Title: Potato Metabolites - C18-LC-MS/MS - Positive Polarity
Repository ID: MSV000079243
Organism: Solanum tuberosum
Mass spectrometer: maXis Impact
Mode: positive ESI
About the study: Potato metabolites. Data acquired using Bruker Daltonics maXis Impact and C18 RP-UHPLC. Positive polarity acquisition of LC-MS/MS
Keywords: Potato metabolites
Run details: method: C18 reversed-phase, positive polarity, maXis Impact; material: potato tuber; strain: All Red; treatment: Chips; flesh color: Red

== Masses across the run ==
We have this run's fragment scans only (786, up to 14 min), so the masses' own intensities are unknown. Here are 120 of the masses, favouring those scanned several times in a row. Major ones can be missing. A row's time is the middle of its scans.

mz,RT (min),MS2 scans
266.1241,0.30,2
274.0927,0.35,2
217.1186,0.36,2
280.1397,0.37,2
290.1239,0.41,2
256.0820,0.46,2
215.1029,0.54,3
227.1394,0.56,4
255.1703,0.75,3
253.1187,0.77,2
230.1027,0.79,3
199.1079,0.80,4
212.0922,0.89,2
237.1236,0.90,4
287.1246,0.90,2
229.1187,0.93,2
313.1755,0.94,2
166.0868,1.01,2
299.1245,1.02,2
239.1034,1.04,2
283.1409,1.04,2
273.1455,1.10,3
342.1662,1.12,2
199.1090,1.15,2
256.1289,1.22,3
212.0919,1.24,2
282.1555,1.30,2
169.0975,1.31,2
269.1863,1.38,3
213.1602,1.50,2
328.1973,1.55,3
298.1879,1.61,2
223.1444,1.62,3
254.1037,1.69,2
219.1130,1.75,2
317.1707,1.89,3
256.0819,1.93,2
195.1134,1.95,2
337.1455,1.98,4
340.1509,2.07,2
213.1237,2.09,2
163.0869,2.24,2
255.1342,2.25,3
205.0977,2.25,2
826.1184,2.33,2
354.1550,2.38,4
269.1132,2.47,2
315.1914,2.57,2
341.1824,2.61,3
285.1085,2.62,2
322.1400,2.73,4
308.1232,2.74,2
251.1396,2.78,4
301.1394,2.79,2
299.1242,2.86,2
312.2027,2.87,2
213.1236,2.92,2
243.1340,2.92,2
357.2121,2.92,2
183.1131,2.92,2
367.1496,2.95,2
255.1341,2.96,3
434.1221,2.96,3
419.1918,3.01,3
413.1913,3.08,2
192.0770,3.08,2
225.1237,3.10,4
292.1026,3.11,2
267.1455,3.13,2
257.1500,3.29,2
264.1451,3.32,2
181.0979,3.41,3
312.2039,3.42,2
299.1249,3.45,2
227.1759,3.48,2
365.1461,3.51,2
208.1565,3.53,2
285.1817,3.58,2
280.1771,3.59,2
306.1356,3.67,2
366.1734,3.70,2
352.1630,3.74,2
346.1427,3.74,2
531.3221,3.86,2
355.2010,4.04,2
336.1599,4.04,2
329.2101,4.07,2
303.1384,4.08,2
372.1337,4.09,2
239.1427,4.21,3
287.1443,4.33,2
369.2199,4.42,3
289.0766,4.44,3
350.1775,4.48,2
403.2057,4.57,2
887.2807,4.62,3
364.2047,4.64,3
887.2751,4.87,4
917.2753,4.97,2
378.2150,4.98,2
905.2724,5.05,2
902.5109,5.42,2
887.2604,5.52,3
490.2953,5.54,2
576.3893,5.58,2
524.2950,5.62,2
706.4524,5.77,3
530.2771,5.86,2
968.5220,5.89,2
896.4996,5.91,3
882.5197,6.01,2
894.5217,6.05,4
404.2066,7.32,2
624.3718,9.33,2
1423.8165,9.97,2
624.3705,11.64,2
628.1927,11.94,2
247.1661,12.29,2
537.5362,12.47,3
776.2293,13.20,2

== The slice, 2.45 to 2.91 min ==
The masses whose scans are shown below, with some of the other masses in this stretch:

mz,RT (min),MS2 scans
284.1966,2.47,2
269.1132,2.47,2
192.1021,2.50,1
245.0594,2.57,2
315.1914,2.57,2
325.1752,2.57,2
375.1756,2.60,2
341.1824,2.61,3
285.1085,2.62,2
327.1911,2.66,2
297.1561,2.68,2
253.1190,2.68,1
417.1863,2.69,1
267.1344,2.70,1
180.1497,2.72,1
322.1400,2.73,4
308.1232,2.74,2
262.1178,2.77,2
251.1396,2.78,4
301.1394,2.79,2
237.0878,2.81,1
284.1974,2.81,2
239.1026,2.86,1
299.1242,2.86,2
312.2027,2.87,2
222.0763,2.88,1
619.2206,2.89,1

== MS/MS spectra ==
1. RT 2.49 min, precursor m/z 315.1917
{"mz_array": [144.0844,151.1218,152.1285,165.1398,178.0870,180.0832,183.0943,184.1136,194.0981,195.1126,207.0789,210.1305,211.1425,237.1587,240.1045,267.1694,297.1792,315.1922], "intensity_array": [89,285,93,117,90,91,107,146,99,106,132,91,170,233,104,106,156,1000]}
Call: Ion formula probably C15H27N2O5+. A better scan would help confirm this.

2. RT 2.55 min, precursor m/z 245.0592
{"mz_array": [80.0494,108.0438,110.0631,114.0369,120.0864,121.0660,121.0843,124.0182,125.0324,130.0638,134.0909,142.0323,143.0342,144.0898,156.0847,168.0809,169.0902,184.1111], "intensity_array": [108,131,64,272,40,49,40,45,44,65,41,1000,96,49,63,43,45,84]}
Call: Likely formula C9H12N2O4S ([M+H]+, ion C9H13N2O4S+). Confidence 0.83.
Possible structures for C9H12N2O4S [M+H]+ (probability):
  CC(=O)NOC(=O)C1CCSC2CC(=O)N21, p=9%
  COCC1=C(C(=O)O)N2C(=O)C(N)C2SC1, p=5%
  6-formamidopenicillanic acid, CC1(C)SC2C(NC=O)C(=O)N2C1C(=O)O, p=3%
  something else, p=83%
Peak assignments:
  80.0494 C5H6N+
  108.0438 C6H6NO+
  114.0369 C5H8NS+
  130.0638 C9H8N+
  142.0323 C6H8NOS+

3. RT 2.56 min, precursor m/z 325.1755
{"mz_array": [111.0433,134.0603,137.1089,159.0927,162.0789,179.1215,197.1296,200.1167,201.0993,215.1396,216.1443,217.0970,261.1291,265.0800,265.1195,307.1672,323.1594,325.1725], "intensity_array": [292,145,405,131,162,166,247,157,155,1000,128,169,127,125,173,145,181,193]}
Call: Ion formula probably C16H25N2O5+. The call may need more than this one scan. Confidence 0.68.
Peak assignments:
  111.0433 C6H7O2+
  134.0603 C8H8NO+
  159.0927 C10H11N2+
  162.0789 C9H10N2O+•
  197.1296 C10H17N2O2+
  215.1396 C10H19N2O3+
  265.1195 C13H17N2O4+ loss of C3H8O
  307.1672 C16H23N2O4+ loss of H2O
  325.1725 C16H25N2O5+ precursor

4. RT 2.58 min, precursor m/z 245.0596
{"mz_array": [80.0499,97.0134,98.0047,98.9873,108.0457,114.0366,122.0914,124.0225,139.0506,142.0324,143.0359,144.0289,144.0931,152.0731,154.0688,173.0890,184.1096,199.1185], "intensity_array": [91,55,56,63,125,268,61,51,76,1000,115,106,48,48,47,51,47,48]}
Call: Likely formula C9H12N2O4S ([M+H]+, ion C9H13N2O4S+). Confidence 0.79.
Peak assignments:
  80.0499 C5H6N+
  98.0047 C4H4NS+
  114.0366 C5H8NS+
  124.0225 C6H6NS+
  139.0506 C6H7N2O2+
  142.0324 C6H8NOS+
  144.0289 C5H6NO4+
  154.0688 C8H12NS+ loss of CHNO4

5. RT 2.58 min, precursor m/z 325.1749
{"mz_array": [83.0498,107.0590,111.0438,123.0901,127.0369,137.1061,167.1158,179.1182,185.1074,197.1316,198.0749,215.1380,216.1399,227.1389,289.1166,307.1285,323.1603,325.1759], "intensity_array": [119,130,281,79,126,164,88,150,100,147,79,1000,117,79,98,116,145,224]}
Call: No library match. Formula candidates: C16H25N2O5+ 0.15. Neutral losses: C6H10O4 to 179.1182. Small ions: 83.0498 C5H7O+.

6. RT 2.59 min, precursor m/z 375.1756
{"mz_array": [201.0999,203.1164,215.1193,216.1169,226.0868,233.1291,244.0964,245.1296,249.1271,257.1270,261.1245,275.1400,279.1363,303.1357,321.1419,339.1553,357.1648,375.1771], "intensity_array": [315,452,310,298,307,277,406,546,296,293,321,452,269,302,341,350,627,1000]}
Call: Likely formula C16H26N2O8 ([M+H]+, ion C16H27N2O8+). A better scan would help confirm this. Confidence 0.91.
Peak assignments:
  203.1164 C12H15N2O+
  215.1193 C13H15N2O+
  226.0868 C14H12NO2+
  233.1291 C13H17N2O2+
  244.0964 C14H14NO3+
  245.1296 C14H17N2O2+
  257.1270 C15H17N2O2+
  261.1245 C14H17N2O3+
  275.1400 C15H19N2O3+
  303.1357 C16H19N2O4+
  339.1553 C16H23N2O6+ loss of 2 H2O
  357.1648 C16H25N2O7+ loss of H2O
  375.1771 C16H27N2O8+ precursor

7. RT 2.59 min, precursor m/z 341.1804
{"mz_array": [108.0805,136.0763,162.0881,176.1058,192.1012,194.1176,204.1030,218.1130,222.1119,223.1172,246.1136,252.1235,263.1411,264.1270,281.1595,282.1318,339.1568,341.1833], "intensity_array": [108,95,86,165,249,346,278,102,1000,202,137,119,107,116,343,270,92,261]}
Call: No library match. No confident formula. Neutral losses: C2H4O2 to 281.1595. Small ions: 136.0763 C8H10NO+, 108.0805 C7H10N+.

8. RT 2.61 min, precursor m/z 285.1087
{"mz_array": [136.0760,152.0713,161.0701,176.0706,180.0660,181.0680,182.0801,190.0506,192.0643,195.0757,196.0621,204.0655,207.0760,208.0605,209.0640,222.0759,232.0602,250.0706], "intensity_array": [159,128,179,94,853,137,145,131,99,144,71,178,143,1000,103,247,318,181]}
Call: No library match. Formula candidates: C12H17N2O6+ 0.29. Neutral losses: H2O + NH3 to 250.0706. Small ions: 152.0713 C8H10NO2+.

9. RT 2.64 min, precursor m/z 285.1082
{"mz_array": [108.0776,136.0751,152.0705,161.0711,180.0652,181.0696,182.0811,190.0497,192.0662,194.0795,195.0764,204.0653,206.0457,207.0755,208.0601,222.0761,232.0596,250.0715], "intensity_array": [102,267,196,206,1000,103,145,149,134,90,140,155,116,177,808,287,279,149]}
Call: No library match. Formula candidates: C12H17N2O6+ 0.56. If right, neutral C12H16N2O6, [M+H]+. Under C12H17N2O6+: fragments: 250.0715 C12H12NO5+, 232.0596 C12H10NO4+, 222.0761 C11H12NO4+, 208.0601 C10H10NO4+, 207.0755 C10H11N2O3+, 206.0457 C10H8NO4+, 204.0653 C11H10NO3+, 195.0764 C9H11N2O3+, 194.0795 C10H12NO3+, 192.0662 C10H10NO3+, 190.0497 C10H8NO3+, 182.0811 C9H12NO3+, 180.0652 C9H10NO3+, 161.0711 C9H9N2O+, 152.0705 C8H10NO2+, 136.0751 C8H10NO+. Neutral losses: H2O + NH3 to 250.0715.

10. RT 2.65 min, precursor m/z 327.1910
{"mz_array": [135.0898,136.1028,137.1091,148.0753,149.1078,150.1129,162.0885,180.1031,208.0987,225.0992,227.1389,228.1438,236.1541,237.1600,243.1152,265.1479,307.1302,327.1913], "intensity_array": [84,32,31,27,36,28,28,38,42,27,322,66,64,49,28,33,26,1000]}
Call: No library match. Formula candidates: C16H27N2O5+ 0.10. Small ions: 150.1129 C6H16NO3+.

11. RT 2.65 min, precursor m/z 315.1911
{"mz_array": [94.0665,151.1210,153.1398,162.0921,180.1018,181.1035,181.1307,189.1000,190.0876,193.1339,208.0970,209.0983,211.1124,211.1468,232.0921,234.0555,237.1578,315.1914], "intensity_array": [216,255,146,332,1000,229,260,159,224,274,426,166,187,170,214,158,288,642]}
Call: Ion formula probably C15H27N2O5+.

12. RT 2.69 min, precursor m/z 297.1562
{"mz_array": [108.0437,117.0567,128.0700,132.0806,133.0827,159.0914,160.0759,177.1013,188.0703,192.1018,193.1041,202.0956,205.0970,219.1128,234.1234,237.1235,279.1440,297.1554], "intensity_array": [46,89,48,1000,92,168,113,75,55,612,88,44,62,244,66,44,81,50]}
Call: Ion formula probably C13H21N4O4+. Confidence 0.58.
Possible structures for C13H20N4O4 [M+H]+ (probability):
  COC(=O)C(CCCNC(=N)N)n1c(C=O)ccc1CO (in silico), p=15%
  something else, p=85%
Peak assignments:
  108.0437 C6H6NO+
  128.0700 C6H10NO2+
  132.0806 C9H10N+
  159.0914 C10H11N2+
  160.0759 C10H10NO+
  177.1013 C10H13N2O+
  188.0703 C11H10NO2+
  192.1018 C11H14NO2+
  205.0970 C11H13N2O2+ loss of C2H8N2O2
  219.1128 C12H15N2O2+ loss of CH6N2O2
  234.1234 C12H16N3O2+ loss of CH5NO2
  237.1235 C12H17N2O3+ loss of CH4N2O
  279.1440 C13H19N4O3+ loss of H2O
  297.1554 C13H21N4O4+ precursor

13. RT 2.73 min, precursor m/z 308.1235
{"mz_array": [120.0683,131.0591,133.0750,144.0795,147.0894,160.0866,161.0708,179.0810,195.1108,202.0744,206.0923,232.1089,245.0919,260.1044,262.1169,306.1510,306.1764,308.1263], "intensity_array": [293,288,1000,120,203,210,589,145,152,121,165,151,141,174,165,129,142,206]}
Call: Likely formula C14H17N3O5 ([M+H]+, ion C14H18N3O5+). Confidence 0.76.
Peak assignments:
  120.0683 C7H8N2+•
  131.0591 C8H7N2+
  133.0750 C8H9N2+
  144.0795 C10H10N+
  160.0866 C9H10N3+
  161.0708 C9H9N2O+
  179.0810 C9H11N2O2+
  202.0744 C11H10N2O2+•
  206.0923 C10H12N3O2+
  232.1089 C12H14N3O2+ loss of C2H4O3
  245.0919 C13H13N2O3+ loss of CH5NO2
  260.1044 C13H14N3O3+ loss of CH4O2
  262.1169 C13H16N3O3+ loss of CH2O2
  308.1263 C14H18N3O5+ precursor

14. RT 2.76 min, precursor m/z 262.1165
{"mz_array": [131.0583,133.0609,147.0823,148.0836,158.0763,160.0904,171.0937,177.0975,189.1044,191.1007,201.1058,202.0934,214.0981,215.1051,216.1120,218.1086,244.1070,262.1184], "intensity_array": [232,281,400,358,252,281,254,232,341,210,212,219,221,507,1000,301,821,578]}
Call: Likely formula C13H15N3O3 ([M+H]+, ion C13H16N3O3+). A better scan would help confirm this. Confidence 0.76.
Peak assignments:
  133.0609 C4H9N2O3+
  214.0981 C12H12N3O+ loss of CH4O2
  215.1051 C12H13N3O+•
  216.1120 C12H14N3O+ loss of CH2O2
  244.1070 C13H14N3O2+ loss of H2O
  262.1184 C13H16N3O3+ precursor

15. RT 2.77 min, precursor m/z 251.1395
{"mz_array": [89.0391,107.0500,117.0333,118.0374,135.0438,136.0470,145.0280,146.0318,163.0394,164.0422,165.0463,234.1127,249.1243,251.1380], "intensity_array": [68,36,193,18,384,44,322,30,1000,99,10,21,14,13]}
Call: Tentatively Caffeoyl putrescin, NCCCCNC(=O)C=Cc1ccc(O)c(O)c1 (C13H18N2O3, [M+H]+). Confidence 0.59.
Possible structures for C13H18N2O3 [M+H]+ (probability):
  Caffeoyl putrescin, NCCCCNC(=O)C=Cc1ccc(O)c(O)c1, p=59%
  something else, p=41%
Peak assignments:
  89.0391 C7H5+
  117.0333 C8H5O+
  135.0438 C8H7O2+
  163.0394 C9H7O3+ loss of C4H12N2
  251.1380 C13H19N2O3+ precursor

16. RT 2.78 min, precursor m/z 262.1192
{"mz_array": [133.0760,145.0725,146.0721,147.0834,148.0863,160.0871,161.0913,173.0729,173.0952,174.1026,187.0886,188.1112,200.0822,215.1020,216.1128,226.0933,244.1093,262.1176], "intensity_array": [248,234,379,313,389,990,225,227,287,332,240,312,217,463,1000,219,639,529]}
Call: Ion formula probably C13H16N3O3+. Confidence 0.81.
Peak assignments:
  133.0760 C8H9N2+
  146.0721 C8H8N3+
  148.0863 C8H10N3+
  160.0871 C9H10N3+
  173.0952 C12H13O+ loss of CH3N3O2
  174.1026 C10H12N3+ loss of C3H4O3
  200.0822 C11H10N3O+ loss of C2H6O2
  216.1128 C12H14N3O+ loss of CH2O2
  244.1093 C13H14N3O2+ loss of H2O
  262.1176 C13H16N3O3+ precursor

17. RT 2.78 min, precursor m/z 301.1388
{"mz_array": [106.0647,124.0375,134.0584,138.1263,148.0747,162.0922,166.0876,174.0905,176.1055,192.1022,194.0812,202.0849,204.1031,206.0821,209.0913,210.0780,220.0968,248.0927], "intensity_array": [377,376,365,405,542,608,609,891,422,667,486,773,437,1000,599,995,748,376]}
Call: Ion formula C13H21N2O6+; adduct and structure open. Confidence 0.97.
Peak assignments:
  106.0647 C7H8N+
  148.0747 C9H10NO+
  162.0922 C10H12NO+
  174.0905 C11H12NO+
  176.1055 C11H14NO+
  192.1022 C11H14NO2+
  194.0812 C10H12NO3+
  202.0849 C12H12NO2+
  204.1031 C12H14NO2+
  206.0821 C11H12NO3+
  209.0913 C10H13N2O3+ loss of C3H8O3
  210.0780 C13H10N2O+•
  220.0968 C12H14NO3+
  248.0927 C13H14NO4+ loss of 2 H2O + NH3

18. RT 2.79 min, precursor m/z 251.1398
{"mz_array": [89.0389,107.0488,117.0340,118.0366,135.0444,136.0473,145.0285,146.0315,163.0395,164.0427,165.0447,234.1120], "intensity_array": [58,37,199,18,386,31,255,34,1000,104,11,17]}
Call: Tentatively Caffeoyl putrescin, NCCCCNC(=O)C=Cc1ccc(O)c(O)c1 (C13H18N2O3, [M+H]+). Confidence 0.59.
Possible structures for C13H18N2O3 [M+H]+ (probability):
  Caffeoyl putrescin, NCCCCNC(=O)C=Cc1ccc(O)c(O)c1, p=59%
  something else, p=41%
Peak assignments:
  89.0389 C7H5+
  117.0340 C8H5O+
  135.0444 C8H7O2+
  163.0395 C9H7O3+ loss of C4H12N2

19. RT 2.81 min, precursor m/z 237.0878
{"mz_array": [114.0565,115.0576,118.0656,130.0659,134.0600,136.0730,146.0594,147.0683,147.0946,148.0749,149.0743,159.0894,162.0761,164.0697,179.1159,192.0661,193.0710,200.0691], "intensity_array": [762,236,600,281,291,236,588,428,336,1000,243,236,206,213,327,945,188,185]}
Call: Ion formula probably C11H13N2O4+.

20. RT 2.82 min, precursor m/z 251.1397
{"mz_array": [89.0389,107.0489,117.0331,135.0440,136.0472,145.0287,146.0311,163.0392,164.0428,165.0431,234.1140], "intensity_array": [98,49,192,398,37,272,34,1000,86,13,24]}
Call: Tentatively Caffeoyl putrescin, NCCCCNC(=O)C=Cc1ccc(O)c(O)c1 (C13H18N2O3, [M+H]+). Confidence 0.59.
Possible structures for C13H18N2O3 [M+H]+ (probability):
  Caffeoyl putrescin, NCCCCNC(=O)C=Cc1ccc(O)c(O)c1, p=59%
  something else, p=41%
Peak assignments:
  89.0389 C7H5+
  107.0489 C7H7O+
  117.0331 C8H5O+
  135.0440 C8H7O2+
  163.0392 C9H7O3+ loss of C4H12N2

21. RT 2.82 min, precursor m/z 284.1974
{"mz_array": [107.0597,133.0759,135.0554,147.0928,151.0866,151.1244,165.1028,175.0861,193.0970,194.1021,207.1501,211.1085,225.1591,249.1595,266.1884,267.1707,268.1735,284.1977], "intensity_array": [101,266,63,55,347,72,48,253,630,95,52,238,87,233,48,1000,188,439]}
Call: Ion formula C14H26N3O3+; adduct and structure open. Confidence 0.93.
Peak assignments:
  107.0597 C6H7N2+
  133.0759 C8H9N2+
  135.0554 C7H7N2O+
  151.0866 C8H11N2O+
  165.1028 C9H13N2O+
  207.1501 C12H19N2O+ loss of C2H7NO2
  211.1085 C10H15N2O3+ loss of C4H11N
  225.1591 C12H21N2O2+ loss of C2H5NO
  249.1595 C14H21N2O2+ loss of H2O + NH3
  267.1707 C14H23N2O3+ loss of NH3
  284.1977 C14H26N3O3+ precursor

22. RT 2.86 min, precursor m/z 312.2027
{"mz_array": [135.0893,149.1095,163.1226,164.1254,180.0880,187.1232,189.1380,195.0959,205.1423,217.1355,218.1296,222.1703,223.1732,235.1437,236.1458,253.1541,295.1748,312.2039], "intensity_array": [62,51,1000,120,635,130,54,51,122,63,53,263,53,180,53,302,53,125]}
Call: Ion C14H26N5O3+; neutral C14H25N5O3, RDBE 5; structure open.
Peak assignments:
  163.1226 C10H15N2+
  180.0880 C7H10N5O+
  187.1232 C12H15N2+
  189.1380 C12H17N2+
  218.1296 C12H16N3O+
  222.1703 C11H20N5+ loss of C3H6O3
  235.1437 C13H19N2O2+ loss of CH7N3O
  253.1541 C13H21N2O3+ loss of CH5N3
  295.1748 C14H23N4O3+ loss of NH3
  312.2039 C14H26N5O3+ precursor

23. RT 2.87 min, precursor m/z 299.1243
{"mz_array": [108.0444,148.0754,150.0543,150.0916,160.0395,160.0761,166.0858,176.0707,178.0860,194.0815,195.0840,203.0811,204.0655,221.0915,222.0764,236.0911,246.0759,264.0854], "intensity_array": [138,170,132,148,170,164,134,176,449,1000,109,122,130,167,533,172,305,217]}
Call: Ion formula probably C13H19N2O6+. Confidence 0.81.
Peak assignments:
  108.0444 C6H6NO+
  148.0754 C9H10NO+
  150.0543 C8H8NO2+
  150.0916 C9H12NO+
  160.0395 C9H6NO2+
  160.0761 C10H10NO+
  166.0858 C9H12NO2+
  176.0707 C10H10NO2+
  178.0860 C10H12NO2+
  194.0815 C10H12NO3+
  203.0811 C11H11N2O2+
  204.0655 C11H10NO3+
  221.0915 C11H13N2O3+ loss of C2H6O3
  222.0764 C11H12NO4+ loss of C2H7NO2
  236.0911 C12H14NO4+ loss of CH5NO2
  246.0759 C13H12NO4+ loss of 2 H2O + NH3
  264.0854 C13H14NO5+ loss of H2O + NH3

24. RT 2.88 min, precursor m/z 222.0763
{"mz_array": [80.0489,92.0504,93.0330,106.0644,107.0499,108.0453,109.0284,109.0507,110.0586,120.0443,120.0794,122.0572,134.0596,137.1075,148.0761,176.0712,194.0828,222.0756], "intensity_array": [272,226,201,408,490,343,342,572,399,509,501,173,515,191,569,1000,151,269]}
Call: Ion formula C11H12NO4+; adduct and structure open. Confidence 1.00.
Peak assignments:
  80.0489 C5H6N+
  92.0504 C6H6N+
  93.0330 C6H5O+
  106.0644 C7H8N+
  107.0499 C7H7O+
  108.0453 C6H6NO+
  109.0284 C6H5O2+
  120.0443 C7H6NO+
  134.0596 C8H8NO+ loss of C3H4O3
  148.0761 C9H10NO+ loss of C2H2O3
  176.0712 C10H10NO2+ loss of CH2O2
  222.0756 C11H12NO4+ precursor

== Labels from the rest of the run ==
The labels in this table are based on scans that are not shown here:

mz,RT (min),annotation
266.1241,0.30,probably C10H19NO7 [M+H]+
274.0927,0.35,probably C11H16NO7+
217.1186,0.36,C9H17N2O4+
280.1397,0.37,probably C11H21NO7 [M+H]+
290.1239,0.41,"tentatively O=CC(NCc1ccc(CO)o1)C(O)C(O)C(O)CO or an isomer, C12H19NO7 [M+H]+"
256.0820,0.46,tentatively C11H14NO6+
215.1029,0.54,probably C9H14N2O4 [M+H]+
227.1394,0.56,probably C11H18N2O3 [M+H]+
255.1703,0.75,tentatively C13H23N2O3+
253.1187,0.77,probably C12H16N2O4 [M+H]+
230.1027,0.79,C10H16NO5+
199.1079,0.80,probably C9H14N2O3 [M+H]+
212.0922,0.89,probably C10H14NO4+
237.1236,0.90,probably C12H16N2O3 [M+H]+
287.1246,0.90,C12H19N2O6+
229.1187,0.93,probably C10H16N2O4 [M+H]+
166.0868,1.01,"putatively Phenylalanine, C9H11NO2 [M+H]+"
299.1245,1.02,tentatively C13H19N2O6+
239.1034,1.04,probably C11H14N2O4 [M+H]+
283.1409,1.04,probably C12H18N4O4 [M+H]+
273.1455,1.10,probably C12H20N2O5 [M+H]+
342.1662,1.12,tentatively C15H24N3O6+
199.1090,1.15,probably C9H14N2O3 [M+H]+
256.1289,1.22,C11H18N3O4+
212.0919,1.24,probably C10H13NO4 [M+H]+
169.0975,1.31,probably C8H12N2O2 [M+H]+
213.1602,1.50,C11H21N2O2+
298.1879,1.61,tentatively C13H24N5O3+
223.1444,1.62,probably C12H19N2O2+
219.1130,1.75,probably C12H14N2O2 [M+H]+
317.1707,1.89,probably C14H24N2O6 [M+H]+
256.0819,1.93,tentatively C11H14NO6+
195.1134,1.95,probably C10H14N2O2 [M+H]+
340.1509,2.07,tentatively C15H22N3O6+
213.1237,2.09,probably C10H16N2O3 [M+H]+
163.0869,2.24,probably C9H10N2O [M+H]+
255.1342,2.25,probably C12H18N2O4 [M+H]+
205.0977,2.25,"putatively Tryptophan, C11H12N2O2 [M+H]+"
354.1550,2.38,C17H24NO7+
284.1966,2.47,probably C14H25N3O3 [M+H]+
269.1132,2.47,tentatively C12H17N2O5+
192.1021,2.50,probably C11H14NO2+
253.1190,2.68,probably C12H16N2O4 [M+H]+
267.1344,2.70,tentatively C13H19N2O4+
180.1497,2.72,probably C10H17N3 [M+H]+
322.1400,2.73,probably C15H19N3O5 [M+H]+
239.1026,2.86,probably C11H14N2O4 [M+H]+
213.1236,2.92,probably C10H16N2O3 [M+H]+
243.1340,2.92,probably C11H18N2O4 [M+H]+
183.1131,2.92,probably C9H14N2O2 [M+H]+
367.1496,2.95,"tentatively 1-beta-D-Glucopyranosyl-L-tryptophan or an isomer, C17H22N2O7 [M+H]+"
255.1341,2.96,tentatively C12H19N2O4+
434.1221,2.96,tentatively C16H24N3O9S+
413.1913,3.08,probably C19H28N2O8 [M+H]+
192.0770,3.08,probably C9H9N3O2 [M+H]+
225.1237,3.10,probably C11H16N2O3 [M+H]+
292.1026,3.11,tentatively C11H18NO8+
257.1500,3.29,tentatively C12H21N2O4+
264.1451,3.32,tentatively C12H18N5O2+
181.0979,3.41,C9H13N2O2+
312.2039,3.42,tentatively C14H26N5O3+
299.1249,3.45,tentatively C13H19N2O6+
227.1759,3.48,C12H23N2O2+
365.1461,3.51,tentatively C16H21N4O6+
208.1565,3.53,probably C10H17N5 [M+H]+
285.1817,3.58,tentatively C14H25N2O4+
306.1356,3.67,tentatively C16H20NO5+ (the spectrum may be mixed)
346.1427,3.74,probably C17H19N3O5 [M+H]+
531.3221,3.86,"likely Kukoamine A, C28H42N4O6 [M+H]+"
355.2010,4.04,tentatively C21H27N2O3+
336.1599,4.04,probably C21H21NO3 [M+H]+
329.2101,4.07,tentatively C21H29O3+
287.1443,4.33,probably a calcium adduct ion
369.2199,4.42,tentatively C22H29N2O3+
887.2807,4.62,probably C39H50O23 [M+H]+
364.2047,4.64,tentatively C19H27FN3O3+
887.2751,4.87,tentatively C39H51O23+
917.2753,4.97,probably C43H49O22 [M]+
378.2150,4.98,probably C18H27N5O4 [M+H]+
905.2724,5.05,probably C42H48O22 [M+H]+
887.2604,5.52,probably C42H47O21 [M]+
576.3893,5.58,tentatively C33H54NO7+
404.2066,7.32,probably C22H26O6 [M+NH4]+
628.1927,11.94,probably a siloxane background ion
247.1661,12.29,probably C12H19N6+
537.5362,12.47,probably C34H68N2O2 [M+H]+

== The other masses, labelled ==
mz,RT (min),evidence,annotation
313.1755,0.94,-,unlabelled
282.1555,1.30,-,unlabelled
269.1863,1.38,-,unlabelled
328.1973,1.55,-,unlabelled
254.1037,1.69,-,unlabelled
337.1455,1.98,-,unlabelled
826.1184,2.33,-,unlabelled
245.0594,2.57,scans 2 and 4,probably C9H12N2O4S [M+H]+
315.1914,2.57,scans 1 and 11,tentatively C15H27N2O5+
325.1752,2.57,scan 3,tentatively C16H25N2O5+
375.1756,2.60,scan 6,probably C16H26N2O8 [M+H]+
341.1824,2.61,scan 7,unlabelled
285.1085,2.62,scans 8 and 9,unlabelled
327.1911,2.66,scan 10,unlabelled
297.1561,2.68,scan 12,tentatively C13H21N4O4+
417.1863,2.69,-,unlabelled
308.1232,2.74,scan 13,probably C14H17N3O5 [M+H]+
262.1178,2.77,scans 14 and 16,probably C13H15N3O3 [M+H]+
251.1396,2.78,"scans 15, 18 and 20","tentatively Caffeoyl putrescin, C13H18N2O3 [M+H]+"
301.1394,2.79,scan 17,C13H21N2O6+
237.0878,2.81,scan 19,tentatively C11H13N2O4+
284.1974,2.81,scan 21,C14H26N3O3+
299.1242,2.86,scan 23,tentatively C13H19N2O6+
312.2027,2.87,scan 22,C14H26N5O3+
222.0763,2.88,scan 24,C11H12NO4+
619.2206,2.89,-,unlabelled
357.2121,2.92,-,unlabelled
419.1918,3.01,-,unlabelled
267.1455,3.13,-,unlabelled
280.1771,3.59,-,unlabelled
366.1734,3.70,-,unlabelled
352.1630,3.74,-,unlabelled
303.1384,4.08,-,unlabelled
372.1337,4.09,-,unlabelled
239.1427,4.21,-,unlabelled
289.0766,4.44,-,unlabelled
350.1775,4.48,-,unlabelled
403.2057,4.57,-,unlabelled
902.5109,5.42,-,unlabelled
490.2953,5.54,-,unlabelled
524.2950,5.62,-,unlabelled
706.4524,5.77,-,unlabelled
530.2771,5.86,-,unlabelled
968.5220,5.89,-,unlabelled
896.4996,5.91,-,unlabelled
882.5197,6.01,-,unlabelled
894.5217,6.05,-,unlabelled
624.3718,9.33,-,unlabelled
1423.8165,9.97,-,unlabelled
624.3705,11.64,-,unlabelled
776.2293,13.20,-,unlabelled